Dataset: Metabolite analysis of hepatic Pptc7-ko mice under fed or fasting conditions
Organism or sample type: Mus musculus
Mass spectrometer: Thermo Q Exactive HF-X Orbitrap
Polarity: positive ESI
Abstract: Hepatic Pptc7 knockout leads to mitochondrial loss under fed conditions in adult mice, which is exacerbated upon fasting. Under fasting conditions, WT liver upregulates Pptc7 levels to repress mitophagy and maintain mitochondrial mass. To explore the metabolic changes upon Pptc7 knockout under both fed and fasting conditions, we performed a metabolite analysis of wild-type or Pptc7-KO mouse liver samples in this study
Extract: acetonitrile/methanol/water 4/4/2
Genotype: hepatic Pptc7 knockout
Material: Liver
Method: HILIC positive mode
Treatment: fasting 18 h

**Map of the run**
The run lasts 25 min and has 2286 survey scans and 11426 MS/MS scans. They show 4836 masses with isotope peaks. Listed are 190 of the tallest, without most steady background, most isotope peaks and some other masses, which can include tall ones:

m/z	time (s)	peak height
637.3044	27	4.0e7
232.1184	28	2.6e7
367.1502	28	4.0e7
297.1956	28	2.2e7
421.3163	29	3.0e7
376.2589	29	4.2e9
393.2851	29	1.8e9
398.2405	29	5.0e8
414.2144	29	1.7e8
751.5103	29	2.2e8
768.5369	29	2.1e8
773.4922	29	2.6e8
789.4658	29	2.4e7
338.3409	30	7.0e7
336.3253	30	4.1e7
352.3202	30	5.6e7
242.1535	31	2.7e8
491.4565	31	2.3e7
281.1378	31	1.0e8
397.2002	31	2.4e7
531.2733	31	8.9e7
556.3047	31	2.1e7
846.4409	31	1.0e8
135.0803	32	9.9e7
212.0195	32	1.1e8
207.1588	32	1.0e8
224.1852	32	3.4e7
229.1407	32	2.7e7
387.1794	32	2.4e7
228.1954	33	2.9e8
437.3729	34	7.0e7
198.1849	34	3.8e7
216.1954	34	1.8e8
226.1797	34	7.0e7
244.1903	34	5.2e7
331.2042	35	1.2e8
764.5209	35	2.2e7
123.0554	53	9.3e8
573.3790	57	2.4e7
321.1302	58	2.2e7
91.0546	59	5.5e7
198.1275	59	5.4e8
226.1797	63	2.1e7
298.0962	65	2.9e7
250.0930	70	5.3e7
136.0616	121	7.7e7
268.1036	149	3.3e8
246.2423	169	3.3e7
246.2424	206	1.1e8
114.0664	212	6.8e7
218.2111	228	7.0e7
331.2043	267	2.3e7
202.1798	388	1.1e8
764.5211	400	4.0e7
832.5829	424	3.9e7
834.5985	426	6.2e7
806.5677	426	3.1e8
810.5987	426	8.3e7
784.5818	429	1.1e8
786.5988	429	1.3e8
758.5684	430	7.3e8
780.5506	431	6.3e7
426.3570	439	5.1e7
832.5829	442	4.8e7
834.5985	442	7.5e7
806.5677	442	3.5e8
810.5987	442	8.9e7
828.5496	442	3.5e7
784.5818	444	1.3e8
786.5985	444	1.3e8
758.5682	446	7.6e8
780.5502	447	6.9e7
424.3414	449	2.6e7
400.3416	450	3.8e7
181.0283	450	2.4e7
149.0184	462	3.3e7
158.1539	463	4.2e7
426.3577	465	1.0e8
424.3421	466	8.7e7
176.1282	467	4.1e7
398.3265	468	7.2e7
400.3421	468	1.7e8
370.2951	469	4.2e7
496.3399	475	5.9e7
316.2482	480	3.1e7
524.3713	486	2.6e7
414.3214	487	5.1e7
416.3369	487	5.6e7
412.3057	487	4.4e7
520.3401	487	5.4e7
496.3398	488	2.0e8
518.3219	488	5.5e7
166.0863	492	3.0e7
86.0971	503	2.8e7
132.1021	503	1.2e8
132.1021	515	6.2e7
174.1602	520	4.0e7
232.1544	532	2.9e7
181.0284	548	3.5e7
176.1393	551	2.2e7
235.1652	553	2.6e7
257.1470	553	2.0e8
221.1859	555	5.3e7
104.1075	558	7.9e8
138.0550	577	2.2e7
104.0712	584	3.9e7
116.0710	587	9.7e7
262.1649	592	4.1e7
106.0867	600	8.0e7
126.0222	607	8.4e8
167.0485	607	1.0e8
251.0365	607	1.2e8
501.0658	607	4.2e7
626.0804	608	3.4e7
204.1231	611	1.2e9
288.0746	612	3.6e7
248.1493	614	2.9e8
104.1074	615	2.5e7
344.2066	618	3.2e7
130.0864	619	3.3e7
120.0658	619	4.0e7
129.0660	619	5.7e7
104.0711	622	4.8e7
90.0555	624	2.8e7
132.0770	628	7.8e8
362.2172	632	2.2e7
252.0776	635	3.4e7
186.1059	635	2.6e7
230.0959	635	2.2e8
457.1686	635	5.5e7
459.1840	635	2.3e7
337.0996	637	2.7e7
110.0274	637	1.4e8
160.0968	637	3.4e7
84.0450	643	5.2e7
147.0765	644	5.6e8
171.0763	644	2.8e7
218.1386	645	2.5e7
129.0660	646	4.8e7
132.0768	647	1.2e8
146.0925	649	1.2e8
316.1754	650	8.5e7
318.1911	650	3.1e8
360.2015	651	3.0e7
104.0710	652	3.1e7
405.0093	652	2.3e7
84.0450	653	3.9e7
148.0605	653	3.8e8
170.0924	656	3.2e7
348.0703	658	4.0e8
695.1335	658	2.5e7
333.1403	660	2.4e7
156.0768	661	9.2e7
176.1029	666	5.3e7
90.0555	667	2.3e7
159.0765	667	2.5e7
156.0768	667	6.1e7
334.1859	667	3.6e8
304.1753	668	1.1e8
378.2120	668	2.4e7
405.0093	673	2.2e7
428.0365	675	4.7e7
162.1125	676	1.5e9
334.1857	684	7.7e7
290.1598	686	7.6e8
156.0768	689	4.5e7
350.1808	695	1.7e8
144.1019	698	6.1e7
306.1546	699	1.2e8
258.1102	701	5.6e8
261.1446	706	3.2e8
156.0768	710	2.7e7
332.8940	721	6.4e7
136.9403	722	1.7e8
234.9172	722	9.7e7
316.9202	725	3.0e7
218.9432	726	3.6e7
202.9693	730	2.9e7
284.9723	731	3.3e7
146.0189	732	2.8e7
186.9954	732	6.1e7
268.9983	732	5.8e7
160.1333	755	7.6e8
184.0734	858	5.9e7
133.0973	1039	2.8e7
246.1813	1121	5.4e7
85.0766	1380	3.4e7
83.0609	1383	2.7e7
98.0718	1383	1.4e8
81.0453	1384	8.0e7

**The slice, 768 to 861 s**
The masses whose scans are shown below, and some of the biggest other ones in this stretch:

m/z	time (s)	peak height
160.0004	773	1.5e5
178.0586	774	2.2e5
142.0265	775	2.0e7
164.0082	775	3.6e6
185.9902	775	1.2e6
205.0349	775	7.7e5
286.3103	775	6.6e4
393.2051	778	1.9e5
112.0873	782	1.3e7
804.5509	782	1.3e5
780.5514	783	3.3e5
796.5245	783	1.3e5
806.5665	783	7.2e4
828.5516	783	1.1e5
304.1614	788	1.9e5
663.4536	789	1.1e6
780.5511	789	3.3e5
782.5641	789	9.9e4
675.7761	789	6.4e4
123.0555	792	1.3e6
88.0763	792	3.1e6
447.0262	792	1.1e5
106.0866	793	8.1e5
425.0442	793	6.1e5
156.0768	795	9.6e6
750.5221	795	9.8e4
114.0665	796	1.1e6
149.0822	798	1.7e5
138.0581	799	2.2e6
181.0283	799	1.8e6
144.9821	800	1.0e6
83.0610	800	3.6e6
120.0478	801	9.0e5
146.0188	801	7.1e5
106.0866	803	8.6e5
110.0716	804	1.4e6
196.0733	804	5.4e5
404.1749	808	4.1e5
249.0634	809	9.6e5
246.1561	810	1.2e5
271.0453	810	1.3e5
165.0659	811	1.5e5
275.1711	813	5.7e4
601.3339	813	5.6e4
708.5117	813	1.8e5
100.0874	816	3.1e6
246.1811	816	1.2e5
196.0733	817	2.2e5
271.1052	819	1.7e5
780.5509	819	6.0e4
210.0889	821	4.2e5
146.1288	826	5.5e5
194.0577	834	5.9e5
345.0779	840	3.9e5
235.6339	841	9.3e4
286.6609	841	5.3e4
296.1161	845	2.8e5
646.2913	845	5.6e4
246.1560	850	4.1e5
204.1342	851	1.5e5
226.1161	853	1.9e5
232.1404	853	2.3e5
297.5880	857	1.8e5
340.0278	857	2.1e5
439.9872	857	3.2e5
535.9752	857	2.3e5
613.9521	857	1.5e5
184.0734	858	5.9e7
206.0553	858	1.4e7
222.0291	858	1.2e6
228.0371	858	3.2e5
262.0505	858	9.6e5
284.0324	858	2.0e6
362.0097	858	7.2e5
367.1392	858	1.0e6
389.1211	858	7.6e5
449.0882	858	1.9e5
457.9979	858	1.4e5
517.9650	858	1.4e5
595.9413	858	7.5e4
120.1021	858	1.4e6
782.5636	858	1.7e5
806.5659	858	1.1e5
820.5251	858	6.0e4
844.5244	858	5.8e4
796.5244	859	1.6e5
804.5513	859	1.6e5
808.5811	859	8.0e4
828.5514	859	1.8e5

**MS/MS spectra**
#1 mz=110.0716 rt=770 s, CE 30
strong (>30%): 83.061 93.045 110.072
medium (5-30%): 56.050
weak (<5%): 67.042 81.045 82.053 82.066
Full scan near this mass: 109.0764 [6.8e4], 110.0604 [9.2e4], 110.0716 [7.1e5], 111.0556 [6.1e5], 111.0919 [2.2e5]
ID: Ion formula C5H8N3+; adduct and structure open. Possibly formed in the source.
Peak formulas, by exact mass:
- 110.072 = C5H8N3+ (precursor)
- 93.045 = C5H5N2+ loss of NH3
- 83.061 = C4H7N2+ loss of HCN
- 81.045 = C4H5N2+ loss of CH3N
- 56.050 = C3H6N+ loss of C2H2N2

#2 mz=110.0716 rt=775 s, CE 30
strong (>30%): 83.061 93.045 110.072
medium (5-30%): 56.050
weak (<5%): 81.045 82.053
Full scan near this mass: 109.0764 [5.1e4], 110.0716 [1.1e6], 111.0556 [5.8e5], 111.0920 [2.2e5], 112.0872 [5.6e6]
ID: Ion formula C5H8N3+; adduct and structure open. Possibly formed in the source.
Peak formulas, by exact mass:
- 110.072 = C5H8N3+ (precursor)
- 93.045 = C5H5N2+ loss of NH3
- 83.061 = C4H7N2+ loss of HCN
- 81.045 = C4H5N2+ loss of CH3N
- 56.050 = C3H6N+ loss of C2H2N2

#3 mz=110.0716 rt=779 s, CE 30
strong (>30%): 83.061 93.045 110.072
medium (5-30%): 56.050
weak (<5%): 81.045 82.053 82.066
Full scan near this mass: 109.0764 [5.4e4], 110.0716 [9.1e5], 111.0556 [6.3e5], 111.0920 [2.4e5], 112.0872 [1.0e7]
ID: Ion formula C5H8N3+; adduct and structure open. Possibly formed in the source.
Peak formulas, by exact mass:
- 110.072 = C5H8N3+ (precursor)
- 93.045 = C5H5N2+ loss of NH3
- 83.061 = C4H7N2+ loss of HCN
- 81.045 = C4H5N2+ loss of CH3N
- 56.050 = C3H6N+ loss of C2H2N2

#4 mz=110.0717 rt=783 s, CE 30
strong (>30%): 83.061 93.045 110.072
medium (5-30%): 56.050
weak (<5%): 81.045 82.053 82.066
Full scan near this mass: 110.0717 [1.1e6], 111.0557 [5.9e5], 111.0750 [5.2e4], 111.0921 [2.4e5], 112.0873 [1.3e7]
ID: Ion formula C5H8N3+; adduct and structure open. Possibly formed in the source.
Peak formulas, by exact mass:
- 110.072 = C5H8N3+ (precursor)
- 93.045 = C5H5N2+ loss of NH3
- 83.061 = C4H7N2+ loss of HCN
- 81.045 = C4H5N2+ loss of CH3N
- 56.050 = C3H6N+ loss of C2H2N2

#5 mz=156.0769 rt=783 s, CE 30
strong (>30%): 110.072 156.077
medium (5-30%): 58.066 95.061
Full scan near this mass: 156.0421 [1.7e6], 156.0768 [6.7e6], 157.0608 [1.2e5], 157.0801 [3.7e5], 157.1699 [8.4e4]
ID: C6H9N3O2, seen as [M+H]+; assigned to histidine, NC(Cc1c[nH]cn1)C(=O)O. Likely class: Carboxylic acids and derivatives.
Peak formulas, by exact mass:
- 156.077 = C6H10N3O2+ (precursor)
- 110.072 = C5H8N3+ histidine immonium
- 95.061 = C5H7N2+ loss of CH3NO2
- 58.066 = C3H8N+ loss of C3H2N2O2
Ranked candidates for C6H9N3O2 [M+H]+:
- histidine, NC(Cc1c[nH]cn1)C(=O)O 0.90
- not listed 0.10

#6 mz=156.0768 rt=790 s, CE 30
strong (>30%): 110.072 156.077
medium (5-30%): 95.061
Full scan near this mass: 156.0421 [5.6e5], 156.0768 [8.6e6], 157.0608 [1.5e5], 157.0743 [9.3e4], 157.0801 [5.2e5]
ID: [M+H]+ of C6H9N3O2, probably histidine, NC(Cc1c[nH]cn1)C(=O)O. Likely class: Carboxylic acids and derivatives.
Peak formulas, by exact mass:
- 156.077 = C6H10N3O2+ (precursor)
- 110.072 = C5H8N3+ histidine immonium
- 95.061 = C5H7N2+ loss of CH3NO2
Ranked candidates for C6H9N3O2 [M+H]+:
- histidine, NC(Cc1c[nH]cn1)C(=O)O 0.73
- not listed 0.27

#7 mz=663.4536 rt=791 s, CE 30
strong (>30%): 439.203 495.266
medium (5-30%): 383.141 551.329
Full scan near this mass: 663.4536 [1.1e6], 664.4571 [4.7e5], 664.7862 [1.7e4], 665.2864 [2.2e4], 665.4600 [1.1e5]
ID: [M+H]+ of C42H63O4P; probably Tris(2,4-di-tert-butylphenyl)phosphate, CC(C)(C)c1ccc(OP(=O)(Oc2ccc(C(C)(C)C)cc2C(C)(C)C)Oc2ccc(C(C)(C)C)cc2C(C)(C)C)c(C(C)(C)C)c1 or a near isomer. Likely class: Organic phosphoric acids and derivatives.
Peak formulas, by exact mass:
- 551.329 = C34H48O4P+ loss of C8H16
- 495.266 = C30H40O4P+ loss of C12H24
- 439.203 = C26H32O4P+
- 383.141 = C22H24O4P+
Ranked candidates for C42H63O4P [M+H]+:
- Tris(2,4-di-tert-butylphenyl)phosphate, CC(C)(C)c1ccc(OP(=O)(Oc2ccc(C(C)(C)C)cc2C(C)(C)C)Oc2ccc(C(C)(C)C)cc2C(C)(C)C)c(C(C)(C)C)c1 0.43
- tris(3,5-ditert-butylphenyl) phosphate, CC(C)(C)c1cc(OP(=O)(Oc2cc(C(C)(C)C)cc(C(C)(C)C)c2)Oc2cc(C(C)(C)C)cc(C(C)(C)C)c2)cc(C(C)(C)C)c1 0.03
- not listed 0.54

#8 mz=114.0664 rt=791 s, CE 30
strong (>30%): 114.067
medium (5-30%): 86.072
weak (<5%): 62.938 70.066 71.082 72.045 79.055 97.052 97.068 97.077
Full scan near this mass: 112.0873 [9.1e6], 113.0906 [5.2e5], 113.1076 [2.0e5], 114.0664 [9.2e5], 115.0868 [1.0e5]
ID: [M+H]+ of C4H7N3O; a weak lead is Creatinine, CN1CC(=O)NC1=N or something close to it.
Peak formulas, by exact mass:
- 114.067 = C4H8N3O+ (precursor)
- 86.072 = C3H8N3+ loss of CO
- 72.045 = C3H6NO+ loss of CH2N2
Ranked candidates:
- Creatinine, CN1CC(=O)NC1=N as [M+H]+ 0.36
- Creatine, CN(CC(=O)O)C(=N)N as [M+H-H2O]+ 0.07
- not listed 0.57

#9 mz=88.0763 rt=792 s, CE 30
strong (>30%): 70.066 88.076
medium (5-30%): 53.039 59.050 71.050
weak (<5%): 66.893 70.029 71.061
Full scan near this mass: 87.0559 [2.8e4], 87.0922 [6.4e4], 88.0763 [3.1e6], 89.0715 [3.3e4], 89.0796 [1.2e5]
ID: Ion C4H10NO+, likely [M+H]+ of C4H9NO; structure open.
Peak formulas, by exact mass:
- 88.076 = C4H10NO+ (precursor)
- 71.050 = C4H7O+ loss of NH3
- 70.066 = C4H8N+ loss of H2O
- 59.050 = C3H7O+ loss of CH3N
- 53.039 = C4H5+ loss of H2O + NH3
Ranked candidates for C4H9NO [M+H]+:
- 3-aminobut-3-en-2-ol, C=C(N)C(C)O 0.12
- 1-aminobut-3-en-1-ol, C=CCC(N)O 0.04
- 2-methylazetidin-2-ol, CC1(O)CCN1 0.04
- not listed 0.80

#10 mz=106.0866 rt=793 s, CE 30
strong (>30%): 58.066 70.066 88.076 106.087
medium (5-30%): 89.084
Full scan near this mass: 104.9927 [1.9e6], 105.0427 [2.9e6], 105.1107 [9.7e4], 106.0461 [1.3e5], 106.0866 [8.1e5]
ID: [M+H]+ of C4H11NO2; best candidate, uncertain: Diethanolamine, OCCNCCO.
Peak formulas, by exact mass:
- 106.087 = C4H12NO2+ (precursor)
- 88.076 = C4H10NO+ loss of H2O
- 70.066 = C4H8N+ loss of 2 H2O
- 58.066 = C3H8N+ loss of CH4O2
Ranked candidates for C4H11NO2 [M+H]+:
- Diethanolamine, OCCNCCO 0.62
- not listed 0.38

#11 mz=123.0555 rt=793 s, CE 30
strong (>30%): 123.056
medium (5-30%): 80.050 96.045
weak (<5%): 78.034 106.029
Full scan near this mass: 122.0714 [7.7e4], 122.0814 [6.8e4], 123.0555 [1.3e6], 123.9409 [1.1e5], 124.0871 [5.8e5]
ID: [M+H]+ of C6H6N2O; best candidate, uncertain: Nicotinamide, NC(=O)c1cccnc1. Likely class: Pyridines and derivatives.
Peak formulas, by exact mass:
- 123.056 = C6H7N2O+ (precursor)
- 106.029 = C6H4NO+ loss of NH3
- 96.045 = C5H6NO+ loss of HCN
- 80.050 = C5H6N+ loss of HNCO
- 78.034 = C5H4N+ loss of CH3NO
Ranked candidates for C6H6N2O [M+H]+:
- Nicotinamide, NC(=O)c1cccnc1 0.65
- not listed 0.35

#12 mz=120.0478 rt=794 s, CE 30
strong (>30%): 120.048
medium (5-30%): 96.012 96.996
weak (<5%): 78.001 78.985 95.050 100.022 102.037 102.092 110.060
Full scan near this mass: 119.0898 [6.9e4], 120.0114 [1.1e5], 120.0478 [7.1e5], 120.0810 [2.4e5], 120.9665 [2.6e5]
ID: Neutral losses: H2O to 102.037.

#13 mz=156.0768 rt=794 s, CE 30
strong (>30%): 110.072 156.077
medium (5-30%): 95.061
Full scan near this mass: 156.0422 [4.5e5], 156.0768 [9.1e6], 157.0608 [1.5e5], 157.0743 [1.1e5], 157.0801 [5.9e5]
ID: [M+H]+ of C6H9N3O2, probably histidine, NC(Cc1c[nH]cn1)C(=O)O. Likely class: Carboxylic acids and derivatives.
Peak formulas, by exact mass:
- 156.077 = C6H10N3O2+ (precursor)
- 110.072 = C5H8N3+ histidine immonium
- 95.061 = C5H7N2+ loss of CH3NO2
Ranked candidates for C6H9N3O2 [M+H]+:
- histidine, NC(Cc1c[nH]cn1)C(=O)O 0.73
- not listed 0.27

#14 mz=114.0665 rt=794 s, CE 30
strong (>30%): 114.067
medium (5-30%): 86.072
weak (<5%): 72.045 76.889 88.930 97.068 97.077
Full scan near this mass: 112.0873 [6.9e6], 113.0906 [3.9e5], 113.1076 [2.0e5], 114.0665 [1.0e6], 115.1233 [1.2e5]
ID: [M+H]+ of C4H7N3O; a weak lead is Creatinine, CN1CC(=O)NC1=N or something close to it.
Peak formulas, by exact mass:
- 114.067 = C4H8N3O+ (precursor)
- 86.072 = C3H8N3+ loss of CO
- 72.045 = C3H6NO+ loss of CH2N2
Ranked candidates:
- Creatinine, CN1CC(=O)NC1=N as [M+H]+ 0.37
- Creatine, CN(CC(=O)O)C(=N)N as [M+H-H2O]+ 0.07
- not listed 0.56

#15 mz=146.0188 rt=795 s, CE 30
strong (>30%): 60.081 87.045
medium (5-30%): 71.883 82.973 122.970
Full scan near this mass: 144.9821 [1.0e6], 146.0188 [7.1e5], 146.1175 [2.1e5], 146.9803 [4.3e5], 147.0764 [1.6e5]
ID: No confident match or formula.

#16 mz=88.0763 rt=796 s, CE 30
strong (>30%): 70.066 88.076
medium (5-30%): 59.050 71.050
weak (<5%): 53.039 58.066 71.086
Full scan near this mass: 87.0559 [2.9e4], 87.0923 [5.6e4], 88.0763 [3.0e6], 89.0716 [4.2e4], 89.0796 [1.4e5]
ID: Ion C4H10NO+, likely [M+H]+ of C4H9NO; structure open.
Peak formulas, by exact mass:
- 88.076 = C4H10NO+ (precursor)
- 71.050 = C4H7O+ loss of NH3
- 70.066 = C4H8N+ loss of H2O
- 59.050 = C3H7O+ loss of CH3N
- 58.066 = C3H8N+ loss of CH2O
- 53.039 = C4H5+ loss of H2O + NH3
Ranked candidates for C4H9NO [M+H]+:
- 3-aminobut-3-en-2-ol, C=C(N)C(C)O 0.12
- 1-aminobut-3-en-1-ol, C=CCC(N)O 0.04
- 2-methylazetidin-2-ol, CC1(O)CCN1 0.04
- not listed 0.80

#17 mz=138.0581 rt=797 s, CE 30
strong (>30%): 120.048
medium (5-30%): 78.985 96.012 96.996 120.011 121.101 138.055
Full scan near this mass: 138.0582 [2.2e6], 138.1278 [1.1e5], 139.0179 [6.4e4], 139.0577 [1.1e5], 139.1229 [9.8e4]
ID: Neutral losses: H2O to 120.048. Candidate ion formulas, none certain: C4H12NO2S+ 0.76. If right, neutral C4H11NO2S, [M+H]+. If C4H12NO2S+: assigned product ions: 120.048 C4H10NOS+, 96.012 CH6NO2S+, 78.985 CH3O2S+.

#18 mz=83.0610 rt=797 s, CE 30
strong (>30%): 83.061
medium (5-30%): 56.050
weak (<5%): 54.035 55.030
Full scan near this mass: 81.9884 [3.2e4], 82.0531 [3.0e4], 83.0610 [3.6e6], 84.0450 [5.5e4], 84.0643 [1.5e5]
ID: Ion formula probably C4H7N2+. Likely class: Azoles.
Peak formulas, by exact mass:
- 83.061 = C4H7N2+ (precursor)
- 56.050 = C3H6N+ loss of HCN
- 55.030 = C2H3N2+ loss of C2H4
- 54.035 = C3H4N+ loss of CH3N
Ranked candidates for C4H6N2 [M+H]+:
- Fomepizole, Cc1cn[nH]c1 0.32
- 4-methylimidazole, Cc1cnc[nH]1 0.12
- 1-Methylimidazole, Cn1ccnc1 0.04
- 2-Methylimidazole, Cc1ncc[nH]1 0.04
- not listed 0.48

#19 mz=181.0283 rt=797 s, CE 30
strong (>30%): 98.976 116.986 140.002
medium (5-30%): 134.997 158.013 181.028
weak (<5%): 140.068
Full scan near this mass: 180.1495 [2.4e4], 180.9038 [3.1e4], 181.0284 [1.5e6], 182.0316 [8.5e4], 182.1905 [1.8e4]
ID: Probably not a sample metabolite as such: calcium adduct ion, CaC6H9N2O2+.

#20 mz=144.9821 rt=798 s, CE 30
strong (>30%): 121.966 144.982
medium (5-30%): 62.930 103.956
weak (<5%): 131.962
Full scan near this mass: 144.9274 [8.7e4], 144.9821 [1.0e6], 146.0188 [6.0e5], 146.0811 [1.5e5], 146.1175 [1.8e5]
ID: Likely inorganic or metal-containing ion.

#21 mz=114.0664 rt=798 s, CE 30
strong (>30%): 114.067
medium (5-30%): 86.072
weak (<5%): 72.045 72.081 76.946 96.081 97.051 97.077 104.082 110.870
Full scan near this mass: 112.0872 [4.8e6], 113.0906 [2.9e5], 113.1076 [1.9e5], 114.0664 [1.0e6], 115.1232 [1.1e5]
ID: [M+H]+ of C4H7N3O; a weak lead is Creatinine, CN1CC(=O)NC1=N or something close to it. Likely class: Carboxylic acids and derivatives.
Peak formulas, by exact mass:
- 114.067 = C4H8N3O+ (precursor)
- 86.072 = C3H8N3+ loss of CO
- 72.045 = C3H6NO+ loss of CH2N2
Ranked candidates:
- Creatinine, CN1CC(=O)NC1=N as [M+H]+ 0.37
- Creatine, CN(CC(=O)O)C(=N)N as [M+H-H2O]+ 0.07
- not listed 0.56

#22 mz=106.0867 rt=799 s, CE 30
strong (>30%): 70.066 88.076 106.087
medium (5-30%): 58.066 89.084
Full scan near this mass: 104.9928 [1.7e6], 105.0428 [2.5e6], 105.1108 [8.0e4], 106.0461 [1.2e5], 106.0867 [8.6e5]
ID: [M+H]+ of C4H11NO2; best candidate, uncertain: Diethanolamine, OCCNCCO.
Peak formulas, by exact mass:
- 106.087 = C4H12NO2+ (precursor)
- 88.076 = C4H10NO+ loss of H2O
- 70.066 = C4H8N+ loss of 2 H2O
- 58.066 = C3H8N+ loss of CH4O2
Ranked candidates for C4H11NO2 [M+H]+:
- Diethanolamine, OCCNCCO 0.62
- not listed 0.38

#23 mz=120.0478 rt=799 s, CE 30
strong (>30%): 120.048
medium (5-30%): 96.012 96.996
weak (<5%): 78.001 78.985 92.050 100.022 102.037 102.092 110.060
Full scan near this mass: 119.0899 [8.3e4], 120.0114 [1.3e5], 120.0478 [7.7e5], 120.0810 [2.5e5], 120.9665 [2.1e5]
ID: Neutral losses: H2O to 102.037.

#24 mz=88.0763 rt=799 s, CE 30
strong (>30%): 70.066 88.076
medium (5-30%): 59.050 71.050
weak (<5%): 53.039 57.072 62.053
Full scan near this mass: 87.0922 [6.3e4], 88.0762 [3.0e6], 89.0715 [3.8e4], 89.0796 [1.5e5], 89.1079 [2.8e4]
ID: Ion C4H10NO+, likely [M+H]+ of C4H9NO; structure open.
Peak formulas, by exact mass:
- 88.076 = C4H10NO+ (precursor)
- 71.050 = C4H7O+ loss of NH3
- 70.066 = C4H8N+ loss of H2O
- 59.050 = C3H7O+ loss of CH3N
- 53.039 = C4H5+ loss of H2O + NH3
Ranked candidates for C4H9NO [M+H]+:
- 3-aminobut-3-en-2-ol, C=C(N)C(C)O 0.12
- 1-aminobut-3-en-1-ol, C=CCC(N)O 0.04
- 2-methylazetidin-2-ol, CC1(O)CCN1 0.04
- not listed 0.80

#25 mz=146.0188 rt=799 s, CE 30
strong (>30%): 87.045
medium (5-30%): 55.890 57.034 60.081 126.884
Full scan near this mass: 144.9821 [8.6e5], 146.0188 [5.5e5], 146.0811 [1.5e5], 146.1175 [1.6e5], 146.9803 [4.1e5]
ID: Not annotated.

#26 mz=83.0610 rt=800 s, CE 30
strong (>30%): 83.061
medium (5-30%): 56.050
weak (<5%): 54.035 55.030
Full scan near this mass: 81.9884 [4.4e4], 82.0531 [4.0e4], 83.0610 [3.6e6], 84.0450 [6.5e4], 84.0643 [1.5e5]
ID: Ion formula probably C4H7N2+. Likely class: Azoles.
Peak formulas, by exact mass:
- 83.061 = C4H7N2+ (precursor)
- 56.050 = C3H6N+ loss of HCN
- 55.030 = C2H3N2+ loss of C2H4
- 54.035 = C3H4N+ loss of CH3N
Ranked candidates for C4H6N2 [M+H]+:
- Fomepizole, Cc1cn[nH]c1 0.32
- 4-methylimidazole, Cc1cnc[nH]1 0.12
- 1-Methylimidazole, Cn1ccnc1 0.04
- 2-Methylimidazole, Cc1ncc[nH]1 0.04
- not listed 0.48

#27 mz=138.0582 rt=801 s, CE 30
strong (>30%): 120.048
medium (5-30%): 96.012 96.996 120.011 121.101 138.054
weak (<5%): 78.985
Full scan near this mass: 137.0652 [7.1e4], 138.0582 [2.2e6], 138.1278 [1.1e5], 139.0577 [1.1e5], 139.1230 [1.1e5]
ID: Neutral losses: H2O to 120.048. Candidate ion formulas, none certain: C4H12NO2S+ 0.73. If right, neutral C4H11NO2S, [M+H]+. If C4H12NO2S+: peaks explained: 120.048 C4H10NOS+, 96.012 CH6NO2S+, 78.985 CH3O2S+.

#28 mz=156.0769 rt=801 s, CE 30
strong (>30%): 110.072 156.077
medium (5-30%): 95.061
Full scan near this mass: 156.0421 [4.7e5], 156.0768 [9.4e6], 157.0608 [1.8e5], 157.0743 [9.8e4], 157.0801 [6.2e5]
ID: [M+H]+ of C6H9N3O2, probably histidine, NC(Cc1c[nH]cn1)C(=O)O. Likely class: Carboxylic acids and derivatives.
Peak formulas, by exact mass:
- 156.077 = C6H10N3O2+ (precursor)
- 110.072 = C5H8N3+ histidine immonium
- 95.061 = C5H7N2+ loss of CH3NO2
Ranked candidates for C6H9N3O2 [M+H]+:
- histidine, NC(Cc1c[nH]cn1)C(=O)O 0.73
- not listed 0.27

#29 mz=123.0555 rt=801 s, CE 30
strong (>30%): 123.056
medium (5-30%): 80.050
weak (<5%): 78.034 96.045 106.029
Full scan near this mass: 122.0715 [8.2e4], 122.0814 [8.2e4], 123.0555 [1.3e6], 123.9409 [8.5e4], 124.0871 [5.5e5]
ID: [M+H]+ of C6H6N2O; best candidate, uncertain: Nicotinamide, NC(=O)c1cccnc1. Likely class: Pyridines and derivatives.
Peak formulas, by exact mass:
- 123.056 = C6H7N2O+ (precursor)
- 106.029 = C6H4NO+ loss of NH3
- 96.045 = C5H6NO+ loss of HCN
- 80.050 = C5H6N+ loss of HNCO
- 78.034 = C5H4N+ loss of CH3NO
Ranked candidates for C6H6N2O [M+H]+:
- Nicotinamide, NC(=O)c1cccnc1 0.65
- not listed 0.35

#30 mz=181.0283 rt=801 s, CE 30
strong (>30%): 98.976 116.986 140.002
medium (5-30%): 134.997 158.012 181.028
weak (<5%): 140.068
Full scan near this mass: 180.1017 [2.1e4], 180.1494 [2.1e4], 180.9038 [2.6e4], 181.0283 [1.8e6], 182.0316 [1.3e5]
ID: Probably not a sample metabolite as such: calcium adduct ion, CaC6H9N2O2+.

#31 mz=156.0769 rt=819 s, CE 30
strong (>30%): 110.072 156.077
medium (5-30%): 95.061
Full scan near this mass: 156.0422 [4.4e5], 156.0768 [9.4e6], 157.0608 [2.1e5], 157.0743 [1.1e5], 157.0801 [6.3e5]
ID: [M+H]+ of C6H9N3O2, probably histidine, NC(Cc1c[nH]cn1)C(=O)O. Likely class: Carboxylic acids and derivatives.
Peak formulas, by exact mass:
- 156.077 = C6H10N3O2+ (precursor)
- 110.072 = C5H8N3+ histidine immonium
- 95.061 = C5H7N2+ loss of CH3NO2
Ranked candidates for C6H9N3O2 [M+H]+:
- histidine, NC(Cc1c[nH]cn1)C(=O)O 0.73
- not listed 0.27

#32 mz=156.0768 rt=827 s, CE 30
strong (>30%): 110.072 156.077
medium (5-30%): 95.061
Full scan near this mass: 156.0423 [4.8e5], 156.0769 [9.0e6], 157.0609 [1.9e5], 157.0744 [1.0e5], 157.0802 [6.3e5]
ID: [M+H]+ of C6H9N3O2, probably histidine, NC(Cc1c[nH]cn1)C(=O)O. Likely class: Carboxylic acids and derivatives.
Peak formulas, by exact mass:
- 156.077 = C6H10N3O2+ (precursor)
- 110.072 = C5H8N3+ histidine immonium
- 95.061 = C5H7N2+ loss of CH3NO2
Ranked candidates for C6H9N3O2 [M+H]+:
- histidine, NC(Cc1c[nH]cn1)C(=O)O 0.73
- not listed 0.27

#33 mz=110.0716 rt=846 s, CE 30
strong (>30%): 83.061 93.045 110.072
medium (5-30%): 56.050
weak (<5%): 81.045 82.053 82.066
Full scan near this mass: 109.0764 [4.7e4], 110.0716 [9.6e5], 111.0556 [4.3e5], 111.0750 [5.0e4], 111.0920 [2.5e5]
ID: Ion formula C5H8N3+; adduct and structure open. Possibly formed in the source.
Peak formulas, by exact mass:
- 110.072 = C5H8N3+ (precursor)
- 93.045 = C5H5N2+ loss of NH3
- 83.061 = C4H7N2+ loss of HCN
- 81.045 = C4H5N2+ loss of CH3N
- 56.050 = C3H6N+ loss of C2H2N2

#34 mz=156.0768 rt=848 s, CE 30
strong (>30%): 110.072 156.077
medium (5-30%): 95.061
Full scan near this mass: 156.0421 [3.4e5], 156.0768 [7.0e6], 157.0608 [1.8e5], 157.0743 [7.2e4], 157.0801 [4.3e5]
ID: C6H9N3O2, seen as [M+H]+; assigned to histidine, NC(Cc1c[nH]cn1)C(=O)O. Likely class: Carboxylic acids and derivatives.
Peak formulas, by exact mass:
- 156.077 = C6H10N3O2+ (precursor)
- 110.072 = C5H8N3+ histidine immonium
- 95.061 = C5H7N2+ loss of CH3NO2
Ranked candidates for C6H9N3O2 [M+H]+:
- histidine, NC(Cc1c[nH]cn1)C(=O)O 0.91
- not listed 0.09

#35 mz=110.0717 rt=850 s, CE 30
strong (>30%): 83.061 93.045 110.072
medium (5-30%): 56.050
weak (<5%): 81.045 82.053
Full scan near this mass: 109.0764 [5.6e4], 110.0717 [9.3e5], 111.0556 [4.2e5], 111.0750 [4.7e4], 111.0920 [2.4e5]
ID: Ion formula C5H8N3+; adduct and structure open. Possibly formed in the source.
Peak formulas, by exact mass:
- 110.072 = C5H8N3+ (precursor)
- 93.045 = C5H5N2+ loss of NH3
- 83.061 = C4H7N2+ loss of HCN
- 81.045 = C4H5N2+ loss of CH3N
- 56.050 = C3H6N+ loss of C2H2N2

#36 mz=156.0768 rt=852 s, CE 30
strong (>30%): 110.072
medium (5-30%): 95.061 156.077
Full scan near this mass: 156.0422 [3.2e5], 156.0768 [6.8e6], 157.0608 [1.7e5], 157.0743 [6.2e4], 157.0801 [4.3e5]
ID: C6H9N3O2, seen as [M+H]+; assigned to histidine, NC(Cc1c[nH]cn1)C(=O)O. Likely class: Carboxylic acids and derivatives.
Peak formulas, by exact mass:
- 156.077 = C6H10N3O2+ (precursor)
- 110.072 = C5H8N3+ histidine immonium
- 95.061 = C5H7N2+ loss of CH3NO2
Ranked candidates for C6H9N3O2 [M+H]+:
- histidine, NC(Cc1c[nH]cn1)C(=O)O 0.91
- not listed 0.09

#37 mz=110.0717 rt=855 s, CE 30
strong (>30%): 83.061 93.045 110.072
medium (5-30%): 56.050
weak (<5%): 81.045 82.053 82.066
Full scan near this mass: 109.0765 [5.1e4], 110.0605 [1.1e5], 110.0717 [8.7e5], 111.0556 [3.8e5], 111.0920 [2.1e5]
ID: Ion formula C5H8N3+; adduct and structure open. Possibly formed in the source.
Peak formulas, by exact mass:
- 110.072 = C5H8N3+ (precursor)
- 93.045 = C5H5N2+ loss of NH3
- 83.061 = C4H7N2+ loss of HCN
- 81.045 = C4H5N2+ loss of CH3N
- 56.050 = C3H6N+ loss of C2H2N2

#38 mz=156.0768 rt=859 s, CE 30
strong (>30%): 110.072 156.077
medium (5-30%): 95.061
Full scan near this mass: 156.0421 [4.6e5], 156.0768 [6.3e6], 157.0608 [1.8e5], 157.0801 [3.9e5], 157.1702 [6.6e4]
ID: C6H9N3O2, seen as [M+H]+; assigned to histidine, NC(Cc1c[nH]cn1)C(=O)O. Likely class: Carboxylic acids and derivatives.
Peak formulas, by exact mass:
- 156.077 = C6H10N3O2+ (precursor)
- 110.072 = C5H8N3+ histidine immonium
- 95.061 = C5H7N2+ loss of CH3NO2
Ranked candidates for C6H9N3O2 [M+H]+:
- histidine, NC(Cc1c[nH]cn1)C(=O)O 0.91
- not listed 0.09

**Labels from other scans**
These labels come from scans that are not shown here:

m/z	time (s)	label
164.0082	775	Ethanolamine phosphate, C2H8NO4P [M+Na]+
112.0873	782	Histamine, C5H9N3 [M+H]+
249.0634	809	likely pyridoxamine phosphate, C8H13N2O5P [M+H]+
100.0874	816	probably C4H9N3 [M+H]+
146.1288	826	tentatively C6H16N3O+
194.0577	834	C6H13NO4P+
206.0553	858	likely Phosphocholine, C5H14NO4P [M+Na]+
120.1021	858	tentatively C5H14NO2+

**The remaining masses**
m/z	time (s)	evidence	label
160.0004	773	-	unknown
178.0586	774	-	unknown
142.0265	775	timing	probably [M+H]+ of the molecule that gives 164.0082 (Ethanolamine phosphate)
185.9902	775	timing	probably [M+2Na-H]+ of the molecule that gives 164.0082 (Ethanolamine phosphate)
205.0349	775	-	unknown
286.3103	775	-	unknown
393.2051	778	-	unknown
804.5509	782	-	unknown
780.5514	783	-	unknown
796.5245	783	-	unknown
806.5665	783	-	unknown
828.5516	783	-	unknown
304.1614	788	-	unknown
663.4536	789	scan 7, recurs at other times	likely Tris(2,4-di-tert-butylphenyl)phosphate or an isomer, C42H63O4P [M+H]+, usually a lab contaminant (perhaps background, or a peak's tail)
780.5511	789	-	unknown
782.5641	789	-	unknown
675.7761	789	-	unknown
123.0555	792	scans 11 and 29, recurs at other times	tentatively Nicotinamide, C6H6N2O [M+H]+ (perhaps background, or a peak's tail)
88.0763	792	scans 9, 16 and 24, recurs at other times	probably C4H9NO [M+H]+ (perhaps background, or a peak's tail)
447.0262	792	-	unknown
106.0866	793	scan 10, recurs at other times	tentatively Diethanolamine, C4H11NO2 [M+H]+, usually a lab contaminant (perhaps background, or a peak's tail)
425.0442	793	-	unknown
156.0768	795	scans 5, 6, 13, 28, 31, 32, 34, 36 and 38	histidine, C6H9N3O2 [M+H]+
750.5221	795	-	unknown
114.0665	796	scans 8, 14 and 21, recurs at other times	tentatively Creatinine or an isomer, C4H7N3O [M+H]+ (perhaps background, or a peak's tail)
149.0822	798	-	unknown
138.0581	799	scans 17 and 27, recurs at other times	unknown (perhaps background, or a peak's tail)
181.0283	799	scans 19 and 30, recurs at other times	probably a calcium adduct ion (perhaps background, or a peak's tail)
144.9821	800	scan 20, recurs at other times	probably an inorganic or metal-containing ion (perhaps background, or a peak's tail)
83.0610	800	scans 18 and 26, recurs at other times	tentatively C4H7N2+ (perhaps background, or a peak's tail)
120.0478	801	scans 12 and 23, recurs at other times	unknown (perhaps background, or a peak's tail)
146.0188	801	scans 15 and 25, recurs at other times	unknown (perhaps background, or a peak's tail)
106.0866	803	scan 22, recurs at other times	tentatively Diethanolamine, C4H11NO2 [M+H]+, usually a lab contaminant (perhaps background, or a peak's tail)
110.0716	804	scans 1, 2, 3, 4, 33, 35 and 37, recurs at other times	C5H8N3+ (perhaps background, or a peak's tail)
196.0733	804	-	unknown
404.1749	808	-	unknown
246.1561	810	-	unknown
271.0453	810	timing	probably [M+Na]+ of the molecule that gives 249.0634 (likely pyridoxamine phosphate)
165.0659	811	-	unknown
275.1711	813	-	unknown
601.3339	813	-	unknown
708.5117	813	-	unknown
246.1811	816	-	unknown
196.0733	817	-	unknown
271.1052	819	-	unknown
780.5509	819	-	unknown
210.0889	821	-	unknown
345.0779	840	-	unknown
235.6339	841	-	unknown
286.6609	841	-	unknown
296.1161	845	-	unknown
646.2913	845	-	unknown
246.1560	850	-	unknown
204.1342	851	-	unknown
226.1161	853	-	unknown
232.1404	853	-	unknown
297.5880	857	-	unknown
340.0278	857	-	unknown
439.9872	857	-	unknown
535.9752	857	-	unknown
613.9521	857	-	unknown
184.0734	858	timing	probably [M+H]+ of the molecule that gives 206.0553 (likely Phosphocholine)
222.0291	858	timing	probably [M+K]+ of the molecule that gives 206.0553 (likely Phosphocholine)
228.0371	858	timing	probably [M+2Na-H]+ of the molecule that gives 206.0553 (likely Phosphocholine)
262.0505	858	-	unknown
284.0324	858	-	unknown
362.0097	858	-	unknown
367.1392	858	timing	probably [2M+H]+ of the molecule that gives 206.0553 (likely Phosphocholine)
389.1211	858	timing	probably [2M+Na]+ of the molecule that gives 206.0553 (likely Phosphocholine)
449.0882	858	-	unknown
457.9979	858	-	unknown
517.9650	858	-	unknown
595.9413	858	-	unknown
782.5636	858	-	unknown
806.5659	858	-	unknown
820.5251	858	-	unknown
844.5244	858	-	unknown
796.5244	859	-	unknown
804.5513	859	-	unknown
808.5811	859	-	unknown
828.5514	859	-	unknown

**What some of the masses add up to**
- At 775 s, 3 masses probably come from one molecule, Ethanolamine phosphate (C2H8NO4P): 164.0082 [M+Na]+, 142.0265 [M+H]+ and 185.9902 [M+2Na-H]+.
- At 809 s, 2 masses probably come from one molecule, likely pyridoxamine phosphate (C8H13N2O5P): 249.0634 [M+H]+ and 271.0453 [M+Na]+.
- At 858 s, 6 masses probably come from one molecule, likely Phosphocholine (C5H14NO4P): 206.0553 [M+Na]+, 184.0734 [M+H]+, 222.0291 [M+K]+, 228.0371 [M+2Na-H]+, 367.1392 [2M+H]+ and 389.1211 [2M+Na]+.